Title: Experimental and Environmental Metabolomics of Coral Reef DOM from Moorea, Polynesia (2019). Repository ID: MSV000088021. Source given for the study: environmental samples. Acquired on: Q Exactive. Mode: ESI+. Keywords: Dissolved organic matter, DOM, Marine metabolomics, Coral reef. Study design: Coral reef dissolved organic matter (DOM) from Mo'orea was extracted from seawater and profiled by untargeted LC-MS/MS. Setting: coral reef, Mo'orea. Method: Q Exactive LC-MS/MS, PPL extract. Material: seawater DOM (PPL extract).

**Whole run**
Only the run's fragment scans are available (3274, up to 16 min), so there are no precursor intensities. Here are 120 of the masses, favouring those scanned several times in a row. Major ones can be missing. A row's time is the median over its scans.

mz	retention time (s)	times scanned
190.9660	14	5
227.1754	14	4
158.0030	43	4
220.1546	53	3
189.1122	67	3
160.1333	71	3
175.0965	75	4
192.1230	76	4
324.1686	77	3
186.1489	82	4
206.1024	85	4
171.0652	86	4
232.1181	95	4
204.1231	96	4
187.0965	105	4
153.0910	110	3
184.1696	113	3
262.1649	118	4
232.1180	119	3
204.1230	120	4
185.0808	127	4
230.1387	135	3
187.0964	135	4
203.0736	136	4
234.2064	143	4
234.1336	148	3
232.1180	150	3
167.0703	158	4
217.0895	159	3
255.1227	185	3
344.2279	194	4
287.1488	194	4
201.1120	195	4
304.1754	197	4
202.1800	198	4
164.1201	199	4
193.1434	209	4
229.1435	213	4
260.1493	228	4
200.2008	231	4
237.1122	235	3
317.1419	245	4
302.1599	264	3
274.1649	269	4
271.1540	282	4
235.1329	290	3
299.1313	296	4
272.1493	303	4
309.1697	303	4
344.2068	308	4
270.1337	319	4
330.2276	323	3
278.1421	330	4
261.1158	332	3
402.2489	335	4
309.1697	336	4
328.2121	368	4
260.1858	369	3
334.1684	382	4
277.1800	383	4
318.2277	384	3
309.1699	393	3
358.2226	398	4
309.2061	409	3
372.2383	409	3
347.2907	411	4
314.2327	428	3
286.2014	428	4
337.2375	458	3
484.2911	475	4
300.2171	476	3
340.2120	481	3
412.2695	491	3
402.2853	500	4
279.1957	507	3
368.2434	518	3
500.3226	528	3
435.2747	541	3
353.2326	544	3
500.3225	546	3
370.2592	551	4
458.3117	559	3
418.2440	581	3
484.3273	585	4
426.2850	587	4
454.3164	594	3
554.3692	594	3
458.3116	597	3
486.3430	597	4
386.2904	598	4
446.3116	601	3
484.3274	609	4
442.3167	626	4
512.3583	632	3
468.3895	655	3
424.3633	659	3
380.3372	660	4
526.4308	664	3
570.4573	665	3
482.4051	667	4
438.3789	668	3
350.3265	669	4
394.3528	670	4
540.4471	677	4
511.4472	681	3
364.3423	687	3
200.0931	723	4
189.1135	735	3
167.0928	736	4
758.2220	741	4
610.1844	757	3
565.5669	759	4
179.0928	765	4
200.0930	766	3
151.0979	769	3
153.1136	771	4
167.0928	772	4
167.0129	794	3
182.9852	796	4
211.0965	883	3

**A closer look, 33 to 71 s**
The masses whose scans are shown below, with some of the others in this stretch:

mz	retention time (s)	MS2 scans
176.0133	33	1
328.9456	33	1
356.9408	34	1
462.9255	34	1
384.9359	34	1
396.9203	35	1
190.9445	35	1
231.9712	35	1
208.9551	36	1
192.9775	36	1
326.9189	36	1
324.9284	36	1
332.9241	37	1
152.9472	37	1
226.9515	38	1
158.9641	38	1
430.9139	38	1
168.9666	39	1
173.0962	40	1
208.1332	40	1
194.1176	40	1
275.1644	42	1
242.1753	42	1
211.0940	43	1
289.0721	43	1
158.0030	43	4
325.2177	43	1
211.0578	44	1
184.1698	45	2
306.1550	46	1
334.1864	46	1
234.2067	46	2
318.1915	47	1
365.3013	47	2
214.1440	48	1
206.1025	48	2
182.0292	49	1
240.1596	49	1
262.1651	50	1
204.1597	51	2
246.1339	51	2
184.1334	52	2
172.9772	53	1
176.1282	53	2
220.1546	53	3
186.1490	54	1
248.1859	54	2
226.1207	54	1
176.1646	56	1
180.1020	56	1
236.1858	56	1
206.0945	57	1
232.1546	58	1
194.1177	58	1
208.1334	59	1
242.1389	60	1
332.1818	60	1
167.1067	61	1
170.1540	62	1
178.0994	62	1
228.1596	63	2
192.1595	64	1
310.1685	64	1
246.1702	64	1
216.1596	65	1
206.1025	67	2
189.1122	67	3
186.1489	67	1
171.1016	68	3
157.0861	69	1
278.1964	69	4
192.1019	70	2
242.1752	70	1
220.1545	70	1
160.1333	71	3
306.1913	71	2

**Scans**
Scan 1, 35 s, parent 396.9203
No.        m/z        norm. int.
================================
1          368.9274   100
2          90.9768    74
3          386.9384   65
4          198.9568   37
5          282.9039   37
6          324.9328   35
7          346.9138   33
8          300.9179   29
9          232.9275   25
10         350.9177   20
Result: Likely inorganic or metal-containing ion.

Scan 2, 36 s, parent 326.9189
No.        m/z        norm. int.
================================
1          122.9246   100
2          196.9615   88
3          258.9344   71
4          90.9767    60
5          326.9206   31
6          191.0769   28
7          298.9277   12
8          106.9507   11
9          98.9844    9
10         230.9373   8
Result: Likely inorganic or metal-containing ion.

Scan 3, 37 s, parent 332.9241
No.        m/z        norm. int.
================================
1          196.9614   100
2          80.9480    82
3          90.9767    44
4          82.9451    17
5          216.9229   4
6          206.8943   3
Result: Likely inorganic or metal-containing ion.

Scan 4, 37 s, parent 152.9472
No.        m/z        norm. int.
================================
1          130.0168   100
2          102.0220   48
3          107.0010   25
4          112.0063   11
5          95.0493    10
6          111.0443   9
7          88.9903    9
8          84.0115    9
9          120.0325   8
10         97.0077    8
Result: No formula scored well. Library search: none.

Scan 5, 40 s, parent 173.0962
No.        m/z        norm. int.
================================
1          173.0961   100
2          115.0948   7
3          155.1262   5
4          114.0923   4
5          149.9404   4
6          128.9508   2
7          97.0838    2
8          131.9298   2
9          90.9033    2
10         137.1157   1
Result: The ion is C12H13O+. Another ion of the same compound would help confirm this.

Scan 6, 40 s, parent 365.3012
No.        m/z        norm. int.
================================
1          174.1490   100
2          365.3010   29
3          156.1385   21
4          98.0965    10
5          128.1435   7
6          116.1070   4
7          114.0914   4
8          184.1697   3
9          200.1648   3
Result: C18H41N2O5+; most likely C18H40N2O5 as [M+H]+. No structure assigned.
Annotated peaks: 98.0965: C6H12N+; 128.1435: C8H18N+; 156.1385: C9H18NO+; 174.1490: C9H20NO2+ (loss of C9H21NO3); 365.3010: C18H41N2O5+ precursor
Structure candidates for C18H40N2O5 [M+H]+, most likely first: CC(O)CN(CC(C)O)CC(C)OC(C)CN(CC(C)O)CC(C)O, p=0.42; CC(O)CN(CC(C)O)C(C)COCC(C)N(CC(C)O)CC(C)O (in silico), p=0.08; not listed, p=0.50

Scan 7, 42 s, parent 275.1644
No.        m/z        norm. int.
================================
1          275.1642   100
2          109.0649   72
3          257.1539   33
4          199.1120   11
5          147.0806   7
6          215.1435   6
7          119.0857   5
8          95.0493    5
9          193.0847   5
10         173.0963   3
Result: The ion is C17H23O3+.
Annotated peaks: 95.0493: C6H7O+ (loss of C11H16O2); 109.0649: C7H9O+ (loss of C10H14O2); 119.0857: C9H11+ (loss of C8H12O3); 147.0806: C10H11O+ (loss of C7H12O2); 173.0963: C12H13O+ (loss of C5H10O2); 199.1120: C14H15O+ (loss of C3H8O2); 215.1435: C15H19O+ (loss of C2H4O2); 257.1539: C17H21O2+ (loss of H2O); 275.1642: C17H23O3+ precursor

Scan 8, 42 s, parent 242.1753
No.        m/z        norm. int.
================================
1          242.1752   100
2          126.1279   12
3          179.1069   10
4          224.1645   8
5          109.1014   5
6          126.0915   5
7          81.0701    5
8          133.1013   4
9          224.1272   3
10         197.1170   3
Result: The ion is C13H24NO3+.
Annotated peaks: 81.0701: C6H9+ (loss of C7H15NO3); 109.1014: C8H13+ (loss of C5H11NO3); 126.0915: C7H12NO+ (loss of C6H12O2); 126.1279: C8H16N+ (loss of C5H8O3); 179.1069: C11H15O2+; 197.1170: C11H17O3+ (loss of C2H7N); 224.1645: C13H22NO2+ (loss of H2O); 242.1752: C13H24NO3+ precursor

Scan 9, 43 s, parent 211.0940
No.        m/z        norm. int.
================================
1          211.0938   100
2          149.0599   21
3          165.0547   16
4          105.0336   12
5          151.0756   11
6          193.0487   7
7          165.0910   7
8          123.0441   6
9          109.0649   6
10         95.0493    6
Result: Best ion formula, uncertain: C9H16NaO4+. Another ion of the same compound would help confirm this.
Annotated peaks: 95.0493: C6H7O+; 105.0336: C7H5O+; 109.0649: C7H9O+; 123.0441: C7H7O2+; 151.0756: C9H11O2+; 211.0938: C9H16NaO4+ precursor

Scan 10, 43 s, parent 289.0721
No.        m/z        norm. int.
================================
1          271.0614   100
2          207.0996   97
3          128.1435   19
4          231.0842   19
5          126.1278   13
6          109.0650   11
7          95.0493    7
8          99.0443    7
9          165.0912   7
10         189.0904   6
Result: Best ion formula, uncertain: C10H18NaO6S+. Another ion of the same compound would help confirm this.
Annotated peaks: 95.0493: C6H7O+; 99.0443: C5H7O2+ (loss of C5H11NaO4S); 109.0650: C7H9O+; 207.0996: C10H16NaO3+ (loss of H2O3S); 231.0842: C8H16NaO6+ (loss of C2H2S); 271.0614: C10H16NaO5S+ (loss of H2O)

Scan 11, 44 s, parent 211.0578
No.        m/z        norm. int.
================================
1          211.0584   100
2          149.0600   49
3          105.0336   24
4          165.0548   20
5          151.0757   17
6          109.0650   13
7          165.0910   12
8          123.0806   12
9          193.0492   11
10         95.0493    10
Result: The ion is C8H12NaO5+. Another ion of the same compound would help confirm this.

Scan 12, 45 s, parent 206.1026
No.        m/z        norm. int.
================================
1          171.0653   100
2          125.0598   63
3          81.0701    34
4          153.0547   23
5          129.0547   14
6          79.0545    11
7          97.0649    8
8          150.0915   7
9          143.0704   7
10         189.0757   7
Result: C8H16NO5+; most likely C8H12O5 as [M+NH4]+. No structure assigned.
Annotated peaks: 79.0545: C6H7+; 81.0701: C6H9+ (loss of C2H7NO5); 97.0649: C6H9O+ (loss of C2H7NO4); 125.0598: C7H9O2+; 129.0547: C6H9O3+ (loss of C2H7NO2); 143.0704: C7H11O3+ (loss of CH5NO2); 153.0547: C8H9O3+ (loss of 2 H2O + NH3); 171.0653: C8H11O4+ (loss of H2O + NH3); 189.0757: C8H13O5+ (loss of NH3)

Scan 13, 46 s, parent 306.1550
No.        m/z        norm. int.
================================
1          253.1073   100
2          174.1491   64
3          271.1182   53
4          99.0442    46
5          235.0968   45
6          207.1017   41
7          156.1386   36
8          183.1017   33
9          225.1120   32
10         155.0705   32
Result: The ion is C13H24NO7+.
Annotated peaks: 99.0442: C5H7O2+; 155.0705: C8H11O3+ (loss of C5H13NO4); 156.1386: C9H18NO+ (loss of C4H6O6); 174.1491: C9H20NO2+ (loss of C4H4O5); 183.1017: C10H15O3+ (loss of C3H9NO4); 207.1017: C12H15O3+; 225.1120: C12H17O4+; 235.0968: C13H15O4+; 253.1073: C13H17O5+ (loss of 2 H2O + NH3); 271.1182: C13H19O6+ (loss of H2O + NH3)

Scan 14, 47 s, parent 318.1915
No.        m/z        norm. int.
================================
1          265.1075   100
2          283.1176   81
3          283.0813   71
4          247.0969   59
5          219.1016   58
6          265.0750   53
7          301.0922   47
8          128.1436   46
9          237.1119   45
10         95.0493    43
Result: Likely calcium adduct ion: CaC10H31N4O3Na+.

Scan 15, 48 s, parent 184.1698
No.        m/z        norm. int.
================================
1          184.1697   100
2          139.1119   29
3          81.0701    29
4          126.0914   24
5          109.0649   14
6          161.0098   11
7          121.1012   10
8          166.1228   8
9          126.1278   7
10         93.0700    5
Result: The ion is C11H22NO+. A better scan would help confirm this.
Annotated peaks: 81.0701: C6H9+ (loss of C5H13NO); 93.0700: C7H9+; 126.0914: C7H12NO+ (loss of C4H10); 126.1278: C8H16N+ (loss of C3H6O); 139.1119: C9H15O+ (loss of C2H7N); 184.1697: C11H22NO+ precursor

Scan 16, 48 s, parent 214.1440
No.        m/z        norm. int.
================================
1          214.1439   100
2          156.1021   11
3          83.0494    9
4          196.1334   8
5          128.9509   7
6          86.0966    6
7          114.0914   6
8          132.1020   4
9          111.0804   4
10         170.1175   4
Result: The ion is C11H20NO3+.
Annotated peaks: 83.0494: C5H7O+ (loss of C6H13NO2); 86.0966: C5H12N+ (loss of C6H8O3); 111.0804: C7H11O+ (loss of C4H9NO2); 114.0914: C6H12NO+ (loss of C5H8O2); 132.1020: C6H14NO2+ (loss of C5H6O); 156.1021: C8H14NO2+ (loss of C3H6O); 170.1175: C9H16NO2+ (loss of C2H4O); 196.1334: C11H18NO2+ (loss of H2O); 214.1439: C11H20NO3+ precursor

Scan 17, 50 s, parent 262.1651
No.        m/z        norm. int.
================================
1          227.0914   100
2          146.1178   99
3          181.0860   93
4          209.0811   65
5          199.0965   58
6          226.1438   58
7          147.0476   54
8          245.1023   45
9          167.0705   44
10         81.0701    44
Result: Best ion formula, uncertain: C12H24NO5+.
Annotated peaks: 81.0701: C6H9+ (loss of C6H15NO5); 146.1178: C7H16NO2+ (loss of C5H8O3); 167.0705: C9H11O3+; 181.0860: C10H13O3+; 199.0965: C10H15O4+; 226.1438: C12H20NO3+ (loss of 2 H2O)

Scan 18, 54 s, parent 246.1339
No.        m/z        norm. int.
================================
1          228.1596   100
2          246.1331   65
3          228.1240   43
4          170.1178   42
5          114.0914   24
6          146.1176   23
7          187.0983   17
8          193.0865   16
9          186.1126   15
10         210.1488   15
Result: Best ion formula, uncertain: C11H20NO5+.
Annotated peaks: 114.0914: C6H12NO+ (loss of C5H8O4); 146.1176: C7H16NO2+ (loss of C4H4O3); 170.1178: C9H16NO2+ (loss of C2H4O3); 186.1126: C9H16NO3+ (loss of C2H4O2); 193.0865: C11H13O3+ (loss of 2 H2O + NH3); 228.1240: C11H18NO4+ (loss of H2O); 246.1331: C11H20NO5+ precursor

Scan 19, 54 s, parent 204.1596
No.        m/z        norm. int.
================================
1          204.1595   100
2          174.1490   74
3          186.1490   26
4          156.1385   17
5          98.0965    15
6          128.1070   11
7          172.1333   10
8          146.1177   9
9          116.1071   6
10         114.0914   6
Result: The ion is C10H22NO3+.
Annotated peaks: 98.0965: C6H12N+ (loss of C4H10O3); 114.0914: C6H12NO+ (loss of C4H10O2); 116.1071: C6H14NO+ (loss of C4H8O2); 128.1070: C7H14NO+ (loss of C3H8O2); 146.1177: C7H16NO2+ (loss of C3H6O); 156.1385: C9H18NO+ (loss of CH4O2); 172.1333: C9H18NO2+ (loss of CH4O); 174.1490: C9H20NO2+ (loss of CH2O); 186.1490: C10H20NO2+ (loss of H2O); 204.1595: C10H22NO3+ precursor

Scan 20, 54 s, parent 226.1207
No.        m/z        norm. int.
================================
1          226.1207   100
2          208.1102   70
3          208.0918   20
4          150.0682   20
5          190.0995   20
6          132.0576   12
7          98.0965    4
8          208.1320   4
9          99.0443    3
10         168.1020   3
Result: Neutral losses: H2O to 208.1102, 2 H2O to 190.0995. Formula candidates: C8H21NO4P+ 0.79. If right, neutral C8H20NO4P, [M+H]+. Under C8H21NO4P+: assigned ions: 208.1102 C8H19NO3P+, 98.0965 C6H12N+. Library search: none.

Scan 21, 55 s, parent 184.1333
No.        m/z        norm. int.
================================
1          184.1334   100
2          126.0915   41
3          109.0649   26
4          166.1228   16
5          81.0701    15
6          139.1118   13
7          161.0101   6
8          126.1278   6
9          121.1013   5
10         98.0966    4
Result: The ion is C10H18NO2+.
Annotated peaks: 81.0701: C6H9+ (loss of C4H9NO2); 98.0966: C6H12N+ (loss of C4H6O2); 109.0649: C7H9O+ (loss of C3H9NO); 126.0915: C7H12NO+ (loss of C3H6O); 126.1278: C8H16N+ (loss of C2H2O2); 139.1118: C9H15O+ (loss of CH3NO); 166.1228: C10H16NO+ (loss of H2O); 184.1334: C10H18NO2+ precursor

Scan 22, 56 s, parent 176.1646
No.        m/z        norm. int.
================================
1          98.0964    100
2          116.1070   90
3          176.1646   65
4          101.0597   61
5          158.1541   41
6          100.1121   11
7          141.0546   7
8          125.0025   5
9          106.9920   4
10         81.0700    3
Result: C9H22NO2+; most likely C9H21NO2 as [M+H]+. No structure assigned.
Annotated peaks: 98.0964: C6H12N+; 100.1121: C6H14N+ (loss of C3H8O2); 116.1070: C6H14NO+ (loss of C3H8O); 158.1541: C9H20NO+ (loss of H2O); 176.1646: C9H22NO2+ precursor
Structure candidates for C9H21NO2 [M+H]+, most likely first: 1-[2-hydroxypropyl(propyl)amino]propan-2-ol, CCCN(CC(C)O)CC(C)O, p=0.13; not listed, p=0.87

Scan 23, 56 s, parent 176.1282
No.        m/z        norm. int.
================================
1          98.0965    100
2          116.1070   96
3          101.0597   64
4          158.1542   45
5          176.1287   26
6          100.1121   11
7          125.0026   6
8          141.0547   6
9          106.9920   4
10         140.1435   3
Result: C8H18NO3+; most likely C8H17NO3 as [M+H]+. No structure assigned. Class: Carboxylic acids and derivatives.
Annotated peaks: 98.0965: C6H12N+ (loss of C2H6O3); 100.1121: C6H14N+ (loss of C2H4O3); 101.0597: C5H9O2+ (loss of C3H9NO); 116.1070: C6H14NO+ (loss of C2H4O2); 176.1287: C8H18NO3+ precursor

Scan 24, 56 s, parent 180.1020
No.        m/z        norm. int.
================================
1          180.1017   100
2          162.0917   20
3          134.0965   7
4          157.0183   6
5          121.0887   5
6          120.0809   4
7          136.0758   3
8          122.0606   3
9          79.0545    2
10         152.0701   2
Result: C10H14NO2+; most likely C10H13NO2 as [M+H]+. No structure assigned.
Annotated peaks: 79.0545: C6H7+ (loss of C4H7NO2); 120.0809: C8H10N+ (loss of C2H4O2); 122.0606: C7H8NO+ (loss of C3H6O); 134.0965: C9H12N+ (loss of CH2O2); 136.0758: C8H10NO+ (loss of C2H4O); 152.0701: C8H10NO2+ (loss of C2H4); 162.0917: C10H12NO+ (loss of H2O); 180.1017: C10H14NO2+ precursor
Structure candidates for C10H13NO2 [M+H]+, most likely first: fusaric acid, CCCCc1ccc(C(=O)O)nc1, p=0.09; 3-(5-ethyl-2-pyridinyl)propanoic acid, CCc1ccc(CCC(=O)O)nc1, p=0.04; not listed, p=0.87

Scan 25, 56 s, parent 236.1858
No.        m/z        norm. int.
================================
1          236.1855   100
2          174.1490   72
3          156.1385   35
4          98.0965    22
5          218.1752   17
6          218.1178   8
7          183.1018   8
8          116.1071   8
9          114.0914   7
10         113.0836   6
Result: The ion is C11H26NO4+.
Annotated peaks: 98.0965: C6H12N+; 114.0914: C6H12NO+; 116.1071: C6H14NO+ (loss of C5H12O3); 156.1385: C9H18NO+; 174.1490: C9H20NO2+ (loss of C2H6O2); 218.1752: C11H24NO3+ (loss of H2O); 236.1855: C11H26NO4+ precursor

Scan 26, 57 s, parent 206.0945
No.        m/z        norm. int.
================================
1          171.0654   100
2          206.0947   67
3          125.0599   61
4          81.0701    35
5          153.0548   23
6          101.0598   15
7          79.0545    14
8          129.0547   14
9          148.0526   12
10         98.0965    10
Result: Fragments with one fitting formula: 153.0548 C8H9O3+, 125.0599 C7H9O2+, 101.0598 C5H9O2+, 98.0965 C6H12N+, 81.0701 C6H9+, 79.0545 C6H7+. No formula scored well. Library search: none.

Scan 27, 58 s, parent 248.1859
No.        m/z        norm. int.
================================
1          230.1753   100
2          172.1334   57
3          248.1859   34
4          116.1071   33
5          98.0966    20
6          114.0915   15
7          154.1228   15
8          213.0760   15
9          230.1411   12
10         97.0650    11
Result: C12H26NO4+; most likely C12H25NO4 as [M+H]+. No structure assigned.
Annotated peaks: 97.0650: C6H9O+; 98.0966: C6H12N+ (loss of C6H14O4); 114.0915: C6H12NO+ (loss of C6H14O3); 116.1071: C6H14NO+ (loss of C6H12O3); 154.1228: C9H16NO+; 172.1334: C9H18NO2+ (loss of C3H8O2); 230.1753: C12H24NO3+ (loss of H2O); 248.1859: C12H26NO4+ precursor
Structure candidates for C12H25NO4 [M+H]+, most likely first: 6-[bis(2-hydroxypropyl)amino]hexanoic acid, CC(O)CN(CCCCCC(=O)O)CC(C)O, p=0.14; not listed, p=0.86

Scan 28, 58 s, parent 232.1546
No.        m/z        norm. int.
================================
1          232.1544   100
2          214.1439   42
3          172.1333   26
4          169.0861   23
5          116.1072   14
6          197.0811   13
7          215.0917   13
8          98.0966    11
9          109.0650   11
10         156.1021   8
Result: The ion is C11H22NO4+.
Annotated peaks: 98.0966: C6H12N+ (loss of C5H10O4); 109.0650: C7H9O+; 116.1072: C6H14NO+ (loss of C5H8O3); 156.1021: C8H14NO2+ (loss of C3H8O2); 169.0861: C9H13O3+; 172.1333: C9H18NO2+ (loss of C2H4O2); 214.1439: C11H20NO3+ (loss of H2O); 232.1544: C11H22NO4+ precursor

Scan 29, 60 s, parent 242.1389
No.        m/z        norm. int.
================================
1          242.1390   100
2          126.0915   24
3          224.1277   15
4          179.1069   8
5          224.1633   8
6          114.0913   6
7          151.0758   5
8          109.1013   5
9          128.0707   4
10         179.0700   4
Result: C12H20NO4+; most likely C12H19NO4 as [M+H]+. No structure assigned.
Annotated peaks: 109.1013: C8H13+ (loss of C4H7NO4); 114.0913: C6H12NO+ (loss of C6H8O3); 126.0915: C7H12NO+ (loss of C5H8O3); 128.0707: C6H10NO2+ (loss of C6H10O2); 151.0758: C9H11O2+ (loss of C3H9NO2); 179.0700: C10H11O3+; 179.1069: C11H15O2+ (loss of CH5NO2); 224.1277: C12H18NO3+ (loss of H2O); 242.1390: C12H20NO4+ precursor

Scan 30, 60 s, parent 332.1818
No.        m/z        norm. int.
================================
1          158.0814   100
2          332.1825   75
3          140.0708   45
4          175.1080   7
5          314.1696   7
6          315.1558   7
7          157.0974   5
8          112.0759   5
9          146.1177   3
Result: The ion is C14H26N3O6+.
Annotated peaks: 112.0759: C6H10NO+; 140.0708: C7H10NO2+ (loss of C7H16N2O4); 157.0974: C7H13N2O2+ (loss of C7H13NO4); 158.0814: C7H12NO3+ (loss of C7H14N2O3); 175.1080: C7H15N2O3+ (loss of C7H11NO3); 315.1558: C14H23N2O6+ (loss of NH3); 332.1825: C14H26N3O6+ precursor

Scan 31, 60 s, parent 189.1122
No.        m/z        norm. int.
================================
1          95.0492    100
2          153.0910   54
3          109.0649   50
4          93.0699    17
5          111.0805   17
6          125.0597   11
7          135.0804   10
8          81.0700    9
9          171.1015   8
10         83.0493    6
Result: C9H17O4+; most likely C9H16O4 as [M+H]+. No structure assigned.
Annotated peaks: 81.0700: C6H9+ (loss of C3H8O4); 83.0493: C5H7O+ (loss of C4H10O3); 93.0699: C7H9+; 95.0492: C6H7O+; 109.0649: C7H9O+; 111.0805: C7H11O+ (loss of C2H6O3); 125.0597: C7H9O2+; 171.1015: C9H15O3+ (loss of H2O)

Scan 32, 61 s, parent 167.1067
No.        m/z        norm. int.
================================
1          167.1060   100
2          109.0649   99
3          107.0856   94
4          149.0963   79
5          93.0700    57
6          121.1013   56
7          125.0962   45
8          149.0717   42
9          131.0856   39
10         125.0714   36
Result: The ion is C10H15O2+.
Annotated peaks: 93.0700: C7H9+ (loss of C3H6O2); 107.0856: C8H11+ (loss of C2H4O2); 109.0649: C7H9O+ (loss of C3H6O)

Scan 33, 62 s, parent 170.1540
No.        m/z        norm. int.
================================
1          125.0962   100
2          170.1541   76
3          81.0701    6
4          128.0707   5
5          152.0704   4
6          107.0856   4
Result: The ion is C10H20NO+.
Annotated peaks: 81.0701: C6H9+ (loss of C4H11NO); 170.1541: C10H20NO+ precursor

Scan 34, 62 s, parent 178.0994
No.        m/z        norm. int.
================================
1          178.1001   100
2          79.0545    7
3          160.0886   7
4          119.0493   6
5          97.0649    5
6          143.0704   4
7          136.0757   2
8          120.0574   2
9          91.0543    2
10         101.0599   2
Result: Best ion formula, uncertain: C8H17ClNO+. The call may need more than this one scan.
Annotated peaks: 79.0545: C6H7+; 97.0649: C6H9O+; 120.0574: C5H11ClN+ (loss of C3H6O); 160.0886: C8H15ClN+ (loss of H2O); 178.1001: C8H17ClNO+ precursor
Structure candidates for C8H16ClNO [M+H]+, most likely first: 8-chlorooctanamide, NC(=O)CCCCCCCCl, p=0.28; not listed, p=0.72

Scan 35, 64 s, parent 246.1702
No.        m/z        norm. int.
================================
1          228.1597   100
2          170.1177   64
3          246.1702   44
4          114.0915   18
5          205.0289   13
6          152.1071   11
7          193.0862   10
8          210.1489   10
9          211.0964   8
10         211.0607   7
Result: The ion is C12H24NO4+.
Annotated peaks: 114.0915: C6H12NO+ (loss of C6H12O3); 152.1071: C9H14NO+; 170.1177: C9H16NO2+ (loss of C3H8O2); 210.1489: C12H20NO2+ (loss of 2 H2O); 228.1597: C12H22NO3+ (loss of H2O); 246.1702: C12H24NO4+ precursor

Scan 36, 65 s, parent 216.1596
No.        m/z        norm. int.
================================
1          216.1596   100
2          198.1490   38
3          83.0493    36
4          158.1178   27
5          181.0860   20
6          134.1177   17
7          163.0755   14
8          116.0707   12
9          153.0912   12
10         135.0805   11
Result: The ion is C11H22NO3+.
Annotated peaks: 83.0493: C5H7O+ (loss of C6H15NO2); 116.0707: C5H10NO2+ (loss of C6H12O); 134.1177: C6H16NO2+ (loss of C5H6O); 158.1178: C8H16NO2+ (loss of C3H6O); 198.1490: C11H20NO2+ (loss of H2O); 216.1596: C11H22NO3+ precursor

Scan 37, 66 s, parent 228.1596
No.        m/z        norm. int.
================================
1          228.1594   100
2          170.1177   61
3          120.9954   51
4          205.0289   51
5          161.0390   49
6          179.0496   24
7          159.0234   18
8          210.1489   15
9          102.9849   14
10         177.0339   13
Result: The ion is C12H22NO3+. A better scan would help confirm this. Some main peaks are unassigned, so the spectrum may be mixed.

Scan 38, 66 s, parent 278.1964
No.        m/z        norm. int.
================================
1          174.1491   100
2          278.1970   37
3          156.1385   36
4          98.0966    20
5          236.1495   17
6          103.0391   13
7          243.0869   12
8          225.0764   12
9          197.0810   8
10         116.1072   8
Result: C13H28NO5+; most likely C13H27NO5 as [M+H]+. No structure assigned.
Annotated peaks: 98.0966: C6H12N+ (loss of C7H16O5); 103.0391: C4H7O3+ (loss of C9H21NO2); 116.1072: C6H14NO+ (loss of C7H14O4); 156.1385: C9H18NO+ (loss of C4H10O4); 174.1491: C9H20NO2+ (loss of C4H8O3); 236.1495: C10H22NO5+ (loss of C3H6); 278.1970: C13H28NO5+ precursor

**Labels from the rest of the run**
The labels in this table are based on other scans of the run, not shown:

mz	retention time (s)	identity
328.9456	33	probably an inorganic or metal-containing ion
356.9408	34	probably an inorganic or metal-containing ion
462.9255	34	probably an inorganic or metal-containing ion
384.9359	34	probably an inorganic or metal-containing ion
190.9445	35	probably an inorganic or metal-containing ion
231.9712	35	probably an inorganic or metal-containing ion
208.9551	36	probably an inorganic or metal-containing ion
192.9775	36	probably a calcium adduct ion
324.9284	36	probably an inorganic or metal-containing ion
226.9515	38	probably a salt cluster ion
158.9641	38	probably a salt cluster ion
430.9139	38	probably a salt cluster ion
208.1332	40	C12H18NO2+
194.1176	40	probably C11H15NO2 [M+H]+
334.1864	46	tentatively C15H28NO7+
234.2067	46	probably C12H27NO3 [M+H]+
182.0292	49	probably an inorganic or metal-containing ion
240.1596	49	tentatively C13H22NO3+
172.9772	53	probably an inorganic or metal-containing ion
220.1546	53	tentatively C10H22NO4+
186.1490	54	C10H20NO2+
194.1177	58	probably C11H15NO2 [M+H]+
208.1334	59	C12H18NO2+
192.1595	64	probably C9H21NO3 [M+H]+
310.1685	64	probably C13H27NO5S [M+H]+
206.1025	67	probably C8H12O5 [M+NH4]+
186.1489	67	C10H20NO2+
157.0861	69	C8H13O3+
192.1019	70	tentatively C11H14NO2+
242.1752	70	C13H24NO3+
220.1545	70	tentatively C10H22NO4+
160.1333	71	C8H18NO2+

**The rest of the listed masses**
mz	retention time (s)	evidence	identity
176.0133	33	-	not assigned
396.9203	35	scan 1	probably an inorganic or metal-containing ion
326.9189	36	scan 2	probably an inorganic or metal-containing ion
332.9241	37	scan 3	probably an inorganic or metal-containing ion
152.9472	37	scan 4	not assigned
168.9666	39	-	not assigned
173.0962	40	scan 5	probably C12H13O+
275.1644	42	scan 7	C17H23O3+
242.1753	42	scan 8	C13H24NO3+
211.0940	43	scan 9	tentatively C9H16NaO4+
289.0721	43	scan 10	tentatively C10H18NaO6S+
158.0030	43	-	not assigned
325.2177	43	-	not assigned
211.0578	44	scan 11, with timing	probably [M+Na]+ of the molecule that gives 206.1025 (C8H12O5)
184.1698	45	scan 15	probably C11H22NO+
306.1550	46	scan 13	C13H24NO7+
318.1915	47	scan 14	probably a calcium adduct ion
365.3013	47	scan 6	probably C18H40N2O5 [M+H]+
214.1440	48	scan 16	C11H20NO3+
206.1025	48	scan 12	probably C8H12O5 [M+NH4]+
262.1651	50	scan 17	tentatively C12H24NO5+
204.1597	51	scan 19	C10H22NO3+
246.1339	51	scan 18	tentatively C11H20NO5+
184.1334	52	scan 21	C10H18NO2+
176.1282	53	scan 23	probably C8H17NO3 [M+H]+
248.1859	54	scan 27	probably C12H25NO4 [M+H]+
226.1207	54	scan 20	not assigned
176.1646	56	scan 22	probably C9H21NO2 [M+H]+
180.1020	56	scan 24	probably C10H13NO2 [M+H]+
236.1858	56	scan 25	C11H26NO4+
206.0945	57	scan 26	not assigned
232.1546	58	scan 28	C11H22NO4+
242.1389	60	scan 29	probably C12H19NO4 [M+H]+
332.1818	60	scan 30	C14H26N3O6+
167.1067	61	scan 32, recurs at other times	C10H15O2+ (perhaps background, or a peak's tail)
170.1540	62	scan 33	C10H20NO+
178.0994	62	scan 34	tentatively C8H17ClNO+
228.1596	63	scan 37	probably C12H22NO3+ (the spectrum may be mixed)
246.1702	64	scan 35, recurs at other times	C12H24NO4+ (perhaps background, or a peak's tail)
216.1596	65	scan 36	C11H22NO3+
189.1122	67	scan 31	probably C9H16O4 [M+H]+
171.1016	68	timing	probably [M+H-H2O]+ of the molecule that gives 189.1122 (C9H16O4)
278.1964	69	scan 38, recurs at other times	probably C13H27NO5 [M+H]+ (perhaps background, or a peak's tail)
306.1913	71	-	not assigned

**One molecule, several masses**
- At 48 s, 2 masses probably come from one molecule, C8H12O5: 206.1025 [M+NH4]+ and 211.0578 [M+Na]+.
- At 67 s, 2 masses probably come from one molecule, C9H16O4: 189.1122 [M+H]+ and 171.1016 [M+H-H2O]+.